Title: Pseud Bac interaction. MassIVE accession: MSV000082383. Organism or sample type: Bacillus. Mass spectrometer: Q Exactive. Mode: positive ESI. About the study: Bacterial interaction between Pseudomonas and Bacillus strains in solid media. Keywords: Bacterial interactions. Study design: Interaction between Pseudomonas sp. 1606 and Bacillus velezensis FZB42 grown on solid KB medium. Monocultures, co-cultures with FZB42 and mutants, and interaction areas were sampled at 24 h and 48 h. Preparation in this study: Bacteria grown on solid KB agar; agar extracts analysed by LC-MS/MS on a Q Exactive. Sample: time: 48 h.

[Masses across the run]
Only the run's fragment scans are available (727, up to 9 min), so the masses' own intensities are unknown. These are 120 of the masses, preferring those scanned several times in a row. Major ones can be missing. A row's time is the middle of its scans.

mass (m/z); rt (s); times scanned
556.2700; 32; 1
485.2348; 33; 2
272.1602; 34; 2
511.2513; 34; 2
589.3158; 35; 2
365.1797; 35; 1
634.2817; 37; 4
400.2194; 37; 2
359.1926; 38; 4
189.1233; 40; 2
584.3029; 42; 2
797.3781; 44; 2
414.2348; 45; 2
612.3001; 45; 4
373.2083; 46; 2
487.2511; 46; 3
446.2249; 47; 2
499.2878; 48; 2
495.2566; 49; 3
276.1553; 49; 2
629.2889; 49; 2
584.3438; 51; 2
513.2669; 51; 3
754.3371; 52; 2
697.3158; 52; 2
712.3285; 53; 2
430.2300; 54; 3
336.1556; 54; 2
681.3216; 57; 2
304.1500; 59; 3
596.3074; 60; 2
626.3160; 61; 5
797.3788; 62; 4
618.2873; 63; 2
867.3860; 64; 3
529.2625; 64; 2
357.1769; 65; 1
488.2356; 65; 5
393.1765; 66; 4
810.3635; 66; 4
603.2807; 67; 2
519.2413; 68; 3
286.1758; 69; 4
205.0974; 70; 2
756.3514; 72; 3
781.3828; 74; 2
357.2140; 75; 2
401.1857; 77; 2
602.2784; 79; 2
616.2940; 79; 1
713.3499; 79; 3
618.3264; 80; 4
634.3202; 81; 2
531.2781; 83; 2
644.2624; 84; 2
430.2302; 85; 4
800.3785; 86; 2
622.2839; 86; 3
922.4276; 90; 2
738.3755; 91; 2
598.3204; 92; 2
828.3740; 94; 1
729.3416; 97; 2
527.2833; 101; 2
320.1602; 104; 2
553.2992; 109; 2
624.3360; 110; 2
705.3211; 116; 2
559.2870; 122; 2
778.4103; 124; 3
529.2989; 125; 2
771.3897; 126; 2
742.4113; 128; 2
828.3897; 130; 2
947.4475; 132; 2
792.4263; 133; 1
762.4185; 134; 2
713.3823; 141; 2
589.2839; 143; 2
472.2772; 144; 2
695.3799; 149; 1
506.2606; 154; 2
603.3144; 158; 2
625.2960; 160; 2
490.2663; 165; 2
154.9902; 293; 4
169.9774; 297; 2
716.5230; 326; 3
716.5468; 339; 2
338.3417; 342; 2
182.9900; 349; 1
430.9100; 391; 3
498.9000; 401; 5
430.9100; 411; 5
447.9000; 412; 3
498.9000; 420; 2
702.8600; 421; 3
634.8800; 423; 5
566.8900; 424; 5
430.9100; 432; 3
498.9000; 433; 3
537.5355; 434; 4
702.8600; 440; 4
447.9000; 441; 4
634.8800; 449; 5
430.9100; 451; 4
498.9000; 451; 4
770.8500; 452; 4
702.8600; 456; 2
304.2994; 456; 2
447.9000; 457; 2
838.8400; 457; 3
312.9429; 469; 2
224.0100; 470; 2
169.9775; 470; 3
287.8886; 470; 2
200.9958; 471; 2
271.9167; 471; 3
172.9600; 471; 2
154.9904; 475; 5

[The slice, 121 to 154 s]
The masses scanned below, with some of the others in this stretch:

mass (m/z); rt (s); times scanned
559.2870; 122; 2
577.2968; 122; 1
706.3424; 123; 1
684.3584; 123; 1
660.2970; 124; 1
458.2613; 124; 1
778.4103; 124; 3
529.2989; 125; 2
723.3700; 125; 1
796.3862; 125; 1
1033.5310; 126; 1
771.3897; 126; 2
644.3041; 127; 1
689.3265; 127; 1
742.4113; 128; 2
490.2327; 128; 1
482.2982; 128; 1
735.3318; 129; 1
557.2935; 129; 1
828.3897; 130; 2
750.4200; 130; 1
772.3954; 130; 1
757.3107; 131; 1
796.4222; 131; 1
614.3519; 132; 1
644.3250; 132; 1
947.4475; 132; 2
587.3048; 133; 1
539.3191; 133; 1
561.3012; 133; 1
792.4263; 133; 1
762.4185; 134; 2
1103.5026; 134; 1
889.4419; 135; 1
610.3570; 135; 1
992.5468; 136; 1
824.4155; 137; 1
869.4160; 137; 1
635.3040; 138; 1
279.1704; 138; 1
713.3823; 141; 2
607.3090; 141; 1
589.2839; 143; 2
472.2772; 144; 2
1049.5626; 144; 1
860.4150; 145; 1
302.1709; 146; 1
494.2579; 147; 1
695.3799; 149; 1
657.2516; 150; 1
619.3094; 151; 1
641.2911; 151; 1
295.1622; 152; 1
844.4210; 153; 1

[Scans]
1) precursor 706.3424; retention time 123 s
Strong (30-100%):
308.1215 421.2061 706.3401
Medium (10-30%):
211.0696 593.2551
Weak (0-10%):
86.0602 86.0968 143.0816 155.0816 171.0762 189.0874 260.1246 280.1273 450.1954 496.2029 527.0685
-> Best ion formula, uncertain: C32H48N7O11+. Another ion of the same compound would help confirm this. (p = 0.50)

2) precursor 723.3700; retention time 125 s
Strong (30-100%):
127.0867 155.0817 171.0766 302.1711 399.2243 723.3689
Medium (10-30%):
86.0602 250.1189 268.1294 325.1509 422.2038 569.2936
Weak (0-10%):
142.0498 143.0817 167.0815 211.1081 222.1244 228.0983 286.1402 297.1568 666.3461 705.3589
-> Likely formula C32H50N8O11 ([M+H]+, ion C32H51N8O11+). (p = 0.78).
Candidates for C32H50N8O11 [M+H]+, with the chance of each: 0.13 CC(C)CC(NC(=O)CNC(=O)C1CC(O)CN1C(=O)C1CCCN1C(=O)CNC(=O)C1CC(O)CN1C(=O)C1CCCN1C(=O)CN)C(=O)O (in silico); 0.03 CCC(C)C(NC(=O)CNC(=O)C1CC(O)CN1C(=O)C1CCCN1C(=O)CNC(=O)C1CC(O)CN1C(=O)C1CCCN1C(=O)CN)C(=O)O (in silico); 0.84 something else

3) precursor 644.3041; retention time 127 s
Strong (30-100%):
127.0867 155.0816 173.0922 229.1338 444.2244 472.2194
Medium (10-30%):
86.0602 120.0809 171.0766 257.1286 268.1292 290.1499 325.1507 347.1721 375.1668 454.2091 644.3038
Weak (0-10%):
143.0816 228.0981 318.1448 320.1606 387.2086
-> Likely formula C30H41N7O9 ([M+H]+, ion C30H42N7O9+). (p = 0.71)

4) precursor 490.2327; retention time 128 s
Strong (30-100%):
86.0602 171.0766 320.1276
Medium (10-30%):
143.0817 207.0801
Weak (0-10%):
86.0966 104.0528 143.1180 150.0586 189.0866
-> Best ion formula, uncertain: C20H36N5O7S+. (p = 0.57)

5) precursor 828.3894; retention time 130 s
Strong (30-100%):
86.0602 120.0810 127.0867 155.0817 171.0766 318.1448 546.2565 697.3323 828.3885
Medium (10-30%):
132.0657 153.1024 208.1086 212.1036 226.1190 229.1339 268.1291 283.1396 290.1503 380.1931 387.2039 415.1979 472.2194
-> By mass alone: 171.0766 C7H11N2O3+, 153.1024 C8H13N2O+, 132.0657 C5H10NO3+, 120.0810 C8H10N+, 86.0602 C4H8NO+. Possible markers: 120.0810 (phenylalanine immonium). No confident formula. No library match.

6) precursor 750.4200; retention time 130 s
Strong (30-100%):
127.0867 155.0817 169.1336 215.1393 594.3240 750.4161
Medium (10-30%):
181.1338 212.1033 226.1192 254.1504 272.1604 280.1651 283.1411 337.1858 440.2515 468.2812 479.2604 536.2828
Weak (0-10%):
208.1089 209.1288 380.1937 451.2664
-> By mass alone: 169.1336 C9H17N2O+. No confident formula. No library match.

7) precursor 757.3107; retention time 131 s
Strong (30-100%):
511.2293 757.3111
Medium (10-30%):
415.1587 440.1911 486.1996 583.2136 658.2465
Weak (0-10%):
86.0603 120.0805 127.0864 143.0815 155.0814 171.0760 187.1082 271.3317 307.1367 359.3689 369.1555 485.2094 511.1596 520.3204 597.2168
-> Best ion formula, uncertain: C32H46N8NaO12+. (p = 0.51)

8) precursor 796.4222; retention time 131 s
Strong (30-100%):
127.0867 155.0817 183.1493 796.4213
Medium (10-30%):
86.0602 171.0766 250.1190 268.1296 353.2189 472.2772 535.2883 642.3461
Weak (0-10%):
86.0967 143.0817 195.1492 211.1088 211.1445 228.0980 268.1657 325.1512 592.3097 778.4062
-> Likely formula C35H57N9O12 ([M+H]+, ion C35H58N9O12+). (p = 0.89) Class: Polypeptides.

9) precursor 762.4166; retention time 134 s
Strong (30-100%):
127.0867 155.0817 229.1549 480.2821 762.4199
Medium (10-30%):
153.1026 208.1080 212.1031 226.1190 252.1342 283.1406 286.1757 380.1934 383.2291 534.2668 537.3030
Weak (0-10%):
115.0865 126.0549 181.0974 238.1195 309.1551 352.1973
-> By mass alone: 153.1026 C8H13N2O+, 126.0549 C6H8NO2+, 115.0865 C5H11N2O+. No confident formula. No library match.

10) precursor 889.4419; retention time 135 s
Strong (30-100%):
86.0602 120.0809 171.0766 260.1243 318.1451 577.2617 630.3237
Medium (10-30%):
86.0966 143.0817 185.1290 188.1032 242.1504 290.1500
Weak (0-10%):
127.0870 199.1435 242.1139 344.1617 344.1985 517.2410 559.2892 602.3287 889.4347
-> Best ion formula, uncertain: C40H61N10O13+. (p = 0.56)

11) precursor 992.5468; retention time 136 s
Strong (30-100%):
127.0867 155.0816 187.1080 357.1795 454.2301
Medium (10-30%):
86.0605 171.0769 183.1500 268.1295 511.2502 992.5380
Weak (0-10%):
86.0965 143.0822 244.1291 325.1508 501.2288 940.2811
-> By mass alone: 171.0769 C7H11N2O3+, 86.0965 C5H12N+, 86.0605 C4H8NO+. No confident formula. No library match.

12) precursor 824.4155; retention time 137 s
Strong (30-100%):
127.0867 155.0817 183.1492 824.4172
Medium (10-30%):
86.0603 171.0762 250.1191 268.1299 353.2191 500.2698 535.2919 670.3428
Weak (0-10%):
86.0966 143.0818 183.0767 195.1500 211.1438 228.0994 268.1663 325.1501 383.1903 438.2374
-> Likely formula C36H57N9O13 ([M+H]+, ion C36H58N9O13+). (p = 0.81)

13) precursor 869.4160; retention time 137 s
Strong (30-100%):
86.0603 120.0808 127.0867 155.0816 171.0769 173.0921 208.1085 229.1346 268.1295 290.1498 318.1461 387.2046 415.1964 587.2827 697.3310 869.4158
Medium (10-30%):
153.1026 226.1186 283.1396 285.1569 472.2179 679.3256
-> Best ion formula, uncertain: C40H57N10O12+. (p = 0.59)

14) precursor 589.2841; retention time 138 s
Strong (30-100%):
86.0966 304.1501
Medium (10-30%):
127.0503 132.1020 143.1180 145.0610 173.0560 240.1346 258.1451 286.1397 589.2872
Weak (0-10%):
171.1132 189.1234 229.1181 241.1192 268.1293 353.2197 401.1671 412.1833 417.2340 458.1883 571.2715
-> Likely formula C24H40N6O11 ([M+H]+, ion C24H41N6O11+). (p = 0.97)

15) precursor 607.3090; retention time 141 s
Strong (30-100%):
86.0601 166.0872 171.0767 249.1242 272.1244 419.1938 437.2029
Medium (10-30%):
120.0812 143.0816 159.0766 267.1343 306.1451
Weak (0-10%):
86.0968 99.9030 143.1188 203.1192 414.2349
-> Best ion formula, uncertain: C28H43N6O9+. (p = 0.79)

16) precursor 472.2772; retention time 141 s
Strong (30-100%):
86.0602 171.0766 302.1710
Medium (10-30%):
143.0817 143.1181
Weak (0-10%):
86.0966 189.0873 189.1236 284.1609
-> Likely formula C21H37N5O7 ([M+H]+, ion C21H38N5O7+). (p = 0.97) Class: Carboxylic acids and derivatives.

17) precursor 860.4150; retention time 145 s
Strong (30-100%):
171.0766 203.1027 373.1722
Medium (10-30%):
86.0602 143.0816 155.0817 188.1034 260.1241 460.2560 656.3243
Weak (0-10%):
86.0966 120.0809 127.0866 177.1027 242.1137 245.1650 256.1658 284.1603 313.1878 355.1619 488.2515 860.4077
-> Likely formula C39H57N9O13 ([M+H]+, ion C39H58N9O13+). (p = 0.94)

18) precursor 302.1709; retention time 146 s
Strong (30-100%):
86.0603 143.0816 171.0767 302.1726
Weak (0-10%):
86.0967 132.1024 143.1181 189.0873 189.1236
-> Likely formula C13H23N3O5 ([M+H]+, ion C13H24N3O5+). (p = 1.00). Class: Carboxylic acids and derivatives.
Candidates for C13H23N3O5 [M+H]+, with the chance of each: 0.10 CC(C)CC(NC(=O)CNC(=O)C1CC(O)CN1)C(=O)O (in silico); 0.06 CCC(C)C(NC(=O)CNC(=O)C1CC(O)CN1)C(=O)O (in silico); 0.84 something else

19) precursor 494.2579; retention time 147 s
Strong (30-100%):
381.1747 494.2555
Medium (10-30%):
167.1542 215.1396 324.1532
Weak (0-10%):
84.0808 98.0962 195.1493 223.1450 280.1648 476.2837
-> Comes out with scan 16, and the two masses fit one molecule, C21H37N5O7, as [M+H]+ there and [M+Na]+ here. From this scan alone: By mass alone: 167.1542 C10H19N2+, 98.0962 C6H12N+, 84.0808 C5H10N+. No confident formula. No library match.

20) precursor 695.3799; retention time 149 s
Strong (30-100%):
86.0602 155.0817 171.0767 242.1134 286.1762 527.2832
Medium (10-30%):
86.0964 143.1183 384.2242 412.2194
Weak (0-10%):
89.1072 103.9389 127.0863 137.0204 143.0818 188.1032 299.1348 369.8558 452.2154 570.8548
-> By mass alone: 171.0767 C7H11N2O3+, 143.1183 C7H15N2O+, 143.0818 C6H11N2O2+, 86.0964 C5H12N+, 86.0602 C4H8NO+. Possible markers: 86.0964 (leucine or isoleucine immonium). No confident formula. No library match.

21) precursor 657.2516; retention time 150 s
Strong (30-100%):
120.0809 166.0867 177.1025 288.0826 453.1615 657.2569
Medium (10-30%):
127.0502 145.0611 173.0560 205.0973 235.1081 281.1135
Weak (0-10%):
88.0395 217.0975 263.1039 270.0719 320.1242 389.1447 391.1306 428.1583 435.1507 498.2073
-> By mass alone: 173.0560 C6H9N2O4+, 166.0867 C9H12NO2+, 145.0611 C5H9N2O3+, 127.0502 C5H7N2O2+, 120.0809 C8H10N+. Possible markers: 120.0809 (phenylalanine immonium). No confident formula. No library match.

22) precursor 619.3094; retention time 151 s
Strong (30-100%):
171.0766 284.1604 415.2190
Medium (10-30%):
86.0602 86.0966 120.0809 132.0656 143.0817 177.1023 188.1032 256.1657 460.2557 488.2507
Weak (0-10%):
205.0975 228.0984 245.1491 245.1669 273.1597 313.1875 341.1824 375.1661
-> Likely formula C29H42N6O9 ([M+H]+, ion C29H43N6O9+). (p = 1.00). Class: Carboxylic acids and derivatives.
Candidates for C29H42N6O9 [M+H]+, with the chance of each: 0.12 CC(C)CC(NC(=O)CNC(=O)C1CC(O)CN1C(=O)C(Cc1ccccc1)NC(=O)CN)C(=O)N1CC(O)CC1C(=O)O (in silico); 0.03 CCC(C)C(NC(=O)CNC(=O)C1CC(O)CN1C(=O)C(Cc1ccccc1)NC(=O)CN)C(=O)N1CC(O)CC1C(=O)O (in silico); 0.85 something else

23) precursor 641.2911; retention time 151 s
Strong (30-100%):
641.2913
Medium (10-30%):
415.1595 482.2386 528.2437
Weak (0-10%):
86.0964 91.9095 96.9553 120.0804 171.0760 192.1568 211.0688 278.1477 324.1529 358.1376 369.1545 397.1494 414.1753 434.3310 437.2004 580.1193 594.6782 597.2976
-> Appears at about the same time as scan 22, and together they fit one molecule, C29H42N6O9, as [M+H]+ there and [M+Na]+ here. So this ion is probably C29H42N6NaO9+.

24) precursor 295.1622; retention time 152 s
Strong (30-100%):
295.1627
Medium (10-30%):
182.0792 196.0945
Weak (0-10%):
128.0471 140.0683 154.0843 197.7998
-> Likely formula C13H24N2O4 ([M+Na]+, ion C13H24N2NaO4+). (p = 0.98) Class: Carboxylic acids and derivatives.

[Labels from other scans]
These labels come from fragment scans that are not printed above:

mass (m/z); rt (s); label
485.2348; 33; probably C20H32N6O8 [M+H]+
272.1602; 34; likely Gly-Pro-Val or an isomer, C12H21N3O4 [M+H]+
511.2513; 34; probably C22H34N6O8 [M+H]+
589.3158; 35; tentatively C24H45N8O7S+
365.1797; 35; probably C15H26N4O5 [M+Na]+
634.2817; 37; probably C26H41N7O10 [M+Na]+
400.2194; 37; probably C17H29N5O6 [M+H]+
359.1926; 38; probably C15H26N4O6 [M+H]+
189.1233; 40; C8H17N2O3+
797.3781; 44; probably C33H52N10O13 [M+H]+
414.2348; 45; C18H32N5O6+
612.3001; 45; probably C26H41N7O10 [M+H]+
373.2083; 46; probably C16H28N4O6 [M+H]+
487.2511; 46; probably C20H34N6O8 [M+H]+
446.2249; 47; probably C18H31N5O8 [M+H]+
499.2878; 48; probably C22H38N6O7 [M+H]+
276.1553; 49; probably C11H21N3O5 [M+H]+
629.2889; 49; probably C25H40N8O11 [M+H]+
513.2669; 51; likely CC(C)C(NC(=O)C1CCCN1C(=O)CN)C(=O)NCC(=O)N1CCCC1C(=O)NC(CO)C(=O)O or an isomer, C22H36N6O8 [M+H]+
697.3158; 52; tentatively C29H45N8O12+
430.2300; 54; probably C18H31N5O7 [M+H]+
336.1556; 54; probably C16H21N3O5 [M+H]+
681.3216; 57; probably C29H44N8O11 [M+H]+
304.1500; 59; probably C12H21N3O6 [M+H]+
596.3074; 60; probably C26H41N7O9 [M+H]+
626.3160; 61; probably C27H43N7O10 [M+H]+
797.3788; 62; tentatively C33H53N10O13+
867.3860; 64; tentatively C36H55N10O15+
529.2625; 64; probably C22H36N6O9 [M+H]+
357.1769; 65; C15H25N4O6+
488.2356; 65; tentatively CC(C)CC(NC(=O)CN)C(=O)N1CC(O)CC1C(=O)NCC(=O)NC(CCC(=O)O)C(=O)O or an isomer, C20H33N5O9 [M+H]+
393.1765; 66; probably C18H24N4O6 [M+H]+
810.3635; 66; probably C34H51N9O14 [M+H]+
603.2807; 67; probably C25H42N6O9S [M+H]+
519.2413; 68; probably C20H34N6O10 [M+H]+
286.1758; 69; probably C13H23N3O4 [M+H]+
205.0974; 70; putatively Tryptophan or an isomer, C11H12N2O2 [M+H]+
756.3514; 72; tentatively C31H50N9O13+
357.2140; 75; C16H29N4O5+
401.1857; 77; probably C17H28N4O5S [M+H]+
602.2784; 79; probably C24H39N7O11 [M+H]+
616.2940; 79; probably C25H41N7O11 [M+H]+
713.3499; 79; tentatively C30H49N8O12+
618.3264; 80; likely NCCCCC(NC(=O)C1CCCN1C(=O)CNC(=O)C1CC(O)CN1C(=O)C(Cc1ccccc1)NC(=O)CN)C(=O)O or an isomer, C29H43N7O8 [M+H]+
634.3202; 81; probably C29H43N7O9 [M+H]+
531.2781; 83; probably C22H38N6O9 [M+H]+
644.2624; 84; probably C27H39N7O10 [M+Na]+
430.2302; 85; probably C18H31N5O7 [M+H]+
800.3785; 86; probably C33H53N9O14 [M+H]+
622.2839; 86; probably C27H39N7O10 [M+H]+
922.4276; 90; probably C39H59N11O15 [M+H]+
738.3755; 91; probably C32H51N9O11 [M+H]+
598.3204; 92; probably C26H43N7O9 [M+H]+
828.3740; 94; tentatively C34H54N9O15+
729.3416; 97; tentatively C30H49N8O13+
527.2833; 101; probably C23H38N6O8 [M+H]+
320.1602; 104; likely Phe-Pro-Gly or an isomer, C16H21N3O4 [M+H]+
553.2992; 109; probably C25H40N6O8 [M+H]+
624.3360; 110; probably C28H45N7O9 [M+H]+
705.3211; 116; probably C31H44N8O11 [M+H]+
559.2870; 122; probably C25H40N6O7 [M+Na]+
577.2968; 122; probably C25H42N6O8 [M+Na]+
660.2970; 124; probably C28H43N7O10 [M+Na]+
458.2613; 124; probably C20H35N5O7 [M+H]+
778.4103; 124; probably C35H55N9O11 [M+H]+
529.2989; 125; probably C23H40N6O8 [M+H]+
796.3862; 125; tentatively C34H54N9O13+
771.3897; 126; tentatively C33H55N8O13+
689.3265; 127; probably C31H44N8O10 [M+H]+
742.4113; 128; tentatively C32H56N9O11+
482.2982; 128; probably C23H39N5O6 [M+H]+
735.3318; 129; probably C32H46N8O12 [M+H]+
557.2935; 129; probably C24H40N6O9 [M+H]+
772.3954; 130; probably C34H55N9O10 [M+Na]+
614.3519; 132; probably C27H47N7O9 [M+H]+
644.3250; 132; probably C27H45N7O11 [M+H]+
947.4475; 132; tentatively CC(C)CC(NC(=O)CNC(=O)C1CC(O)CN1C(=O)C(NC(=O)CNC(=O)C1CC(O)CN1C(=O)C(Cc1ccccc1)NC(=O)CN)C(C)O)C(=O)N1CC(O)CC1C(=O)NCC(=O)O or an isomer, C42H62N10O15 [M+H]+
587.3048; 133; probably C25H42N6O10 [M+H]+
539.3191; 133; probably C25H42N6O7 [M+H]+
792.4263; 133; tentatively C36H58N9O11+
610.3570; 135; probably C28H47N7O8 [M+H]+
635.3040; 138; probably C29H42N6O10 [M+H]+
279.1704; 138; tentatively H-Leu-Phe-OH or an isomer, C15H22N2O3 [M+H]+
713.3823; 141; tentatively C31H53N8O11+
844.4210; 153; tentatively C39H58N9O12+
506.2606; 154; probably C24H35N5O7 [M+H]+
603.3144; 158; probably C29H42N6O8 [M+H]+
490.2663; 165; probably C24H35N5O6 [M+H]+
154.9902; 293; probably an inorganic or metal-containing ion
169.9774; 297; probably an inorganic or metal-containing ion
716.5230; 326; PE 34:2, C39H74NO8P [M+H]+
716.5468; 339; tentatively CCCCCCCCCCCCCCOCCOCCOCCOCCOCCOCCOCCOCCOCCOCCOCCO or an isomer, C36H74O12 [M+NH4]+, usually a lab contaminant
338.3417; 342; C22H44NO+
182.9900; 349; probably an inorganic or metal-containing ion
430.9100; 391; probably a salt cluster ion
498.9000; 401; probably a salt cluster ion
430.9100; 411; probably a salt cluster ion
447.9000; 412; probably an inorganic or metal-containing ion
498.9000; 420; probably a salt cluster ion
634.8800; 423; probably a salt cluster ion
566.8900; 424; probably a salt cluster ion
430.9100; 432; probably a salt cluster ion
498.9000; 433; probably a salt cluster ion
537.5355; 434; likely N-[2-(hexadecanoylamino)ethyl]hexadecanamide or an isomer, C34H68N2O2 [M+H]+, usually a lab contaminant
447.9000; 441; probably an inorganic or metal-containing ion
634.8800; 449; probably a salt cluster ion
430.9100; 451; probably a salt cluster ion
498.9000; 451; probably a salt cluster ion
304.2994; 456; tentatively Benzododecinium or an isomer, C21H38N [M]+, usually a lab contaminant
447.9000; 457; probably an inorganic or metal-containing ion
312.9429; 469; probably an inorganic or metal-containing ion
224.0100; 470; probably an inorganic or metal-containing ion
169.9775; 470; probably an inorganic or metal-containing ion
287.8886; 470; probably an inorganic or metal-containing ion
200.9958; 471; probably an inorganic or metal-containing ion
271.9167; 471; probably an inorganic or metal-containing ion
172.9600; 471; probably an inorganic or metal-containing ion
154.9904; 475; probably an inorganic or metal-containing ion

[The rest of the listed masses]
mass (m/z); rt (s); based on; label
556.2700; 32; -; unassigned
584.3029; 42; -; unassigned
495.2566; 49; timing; probably [M+H-H2O]+ of the molecule that gives 513.2669 (C22H36N6O8)
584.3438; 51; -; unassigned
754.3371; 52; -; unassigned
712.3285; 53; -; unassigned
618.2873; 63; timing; probably [M+Na]+ of the molecule that gives 596.3074 (C26H41N7O9)
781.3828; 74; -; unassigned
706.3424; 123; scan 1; tentatively C32H48N7O11+
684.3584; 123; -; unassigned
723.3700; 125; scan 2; probably C32H50N8O11 [M+H]+
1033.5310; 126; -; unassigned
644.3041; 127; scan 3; probably C30H41N7O9 [M+H]+
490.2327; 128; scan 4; tentatively C20H36N5O7S+
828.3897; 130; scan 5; unassigned
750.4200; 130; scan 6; unassigned
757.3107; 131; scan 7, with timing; probably [M+Na]+ of the molecule that gives 735.3318 (C32H46N8O12)
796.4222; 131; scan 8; probably C35H57N9O12 [M+H]+
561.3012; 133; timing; probably [M+Na]+ of the molecule that gives 539.3191 (C25H42N6O7)
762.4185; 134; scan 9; unassigned
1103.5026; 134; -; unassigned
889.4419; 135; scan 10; tentatively C40H61N10O13+
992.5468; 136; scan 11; unassigned
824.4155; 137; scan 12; probably C36H57N9O13 [M+H]+
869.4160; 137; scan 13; tentatively C40H57N10O12+
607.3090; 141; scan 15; tentatively C28H43N6O9+
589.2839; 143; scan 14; probably C24H40N6O11 [M+H]+
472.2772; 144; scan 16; probably C21H37N5O7 [M+H]+
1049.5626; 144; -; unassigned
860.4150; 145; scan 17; probably C39H57N9O13 [M+H]+
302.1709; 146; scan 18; probably C13H23N3O5 [M+H]+
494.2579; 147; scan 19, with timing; probably [M+Na]+ of the molecule that gives 472.2772 (C21H37N5O7)
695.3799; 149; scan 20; unassigned
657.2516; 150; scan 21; unassigned
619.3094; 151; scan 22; probably C29H42N6O9 [M+H]+
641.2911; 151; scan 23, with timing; probably [M+Na]+ of the molecule that gives 619.3094 (C29H42N6O9)
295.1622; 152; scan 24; probably C13H24N2O4 [M+Na]+
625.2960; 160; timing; probably [M+Na]+ of the molecule that gives 603.3144 (C29H42N6O8)
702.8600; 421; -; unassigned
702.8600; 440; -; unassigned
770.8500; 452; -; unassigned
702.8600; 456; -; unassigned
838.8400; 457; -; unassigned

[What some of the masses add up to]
- At 51 s, 2 masses probably come from one molecule, likely CC(C)C(NC(=O)C1CCCN1C(=O)CN)C(=O)NCC(=O)N1CCCC1C(=O)NC(CO)C(=O)O or an isomer (C22H36N6O8): 513.2669 [M+H]+ and 495.2566 [M+H-H2O]+.
- At 60 s, 2 masses probably come from one molecule, C26H41N7O9: 596.3074 [M+H]+ and 618.2873 [M+Na]+.
- At 129 s, 2 masses probably come from one molecule, C32H46N8O12: 735.3318 [M+H]+ and 757.3107 [M+Na]+.
- At 133 s, 2 masses probably come from one molecule, C25H42N6O7: 539.3191 [M+H]+ and 561.3012 [M+Na]+.
- At 144 s, 2 masses probably come from one molecule, C21H37N5O7: 472.2772 [M+H]+ and 494.2579 [M+Na]+.
- At 151 s, 2 masses probably come from one molecule, C29H42N6O9: 619.3094 [M+H]+ and 641.2911 [M+Na]+.
- At 158 s, 2 masses probably come from one molecule, C29H42N6O8: 603.3144 [M+H]+ and 625.2960 [M+Na]+.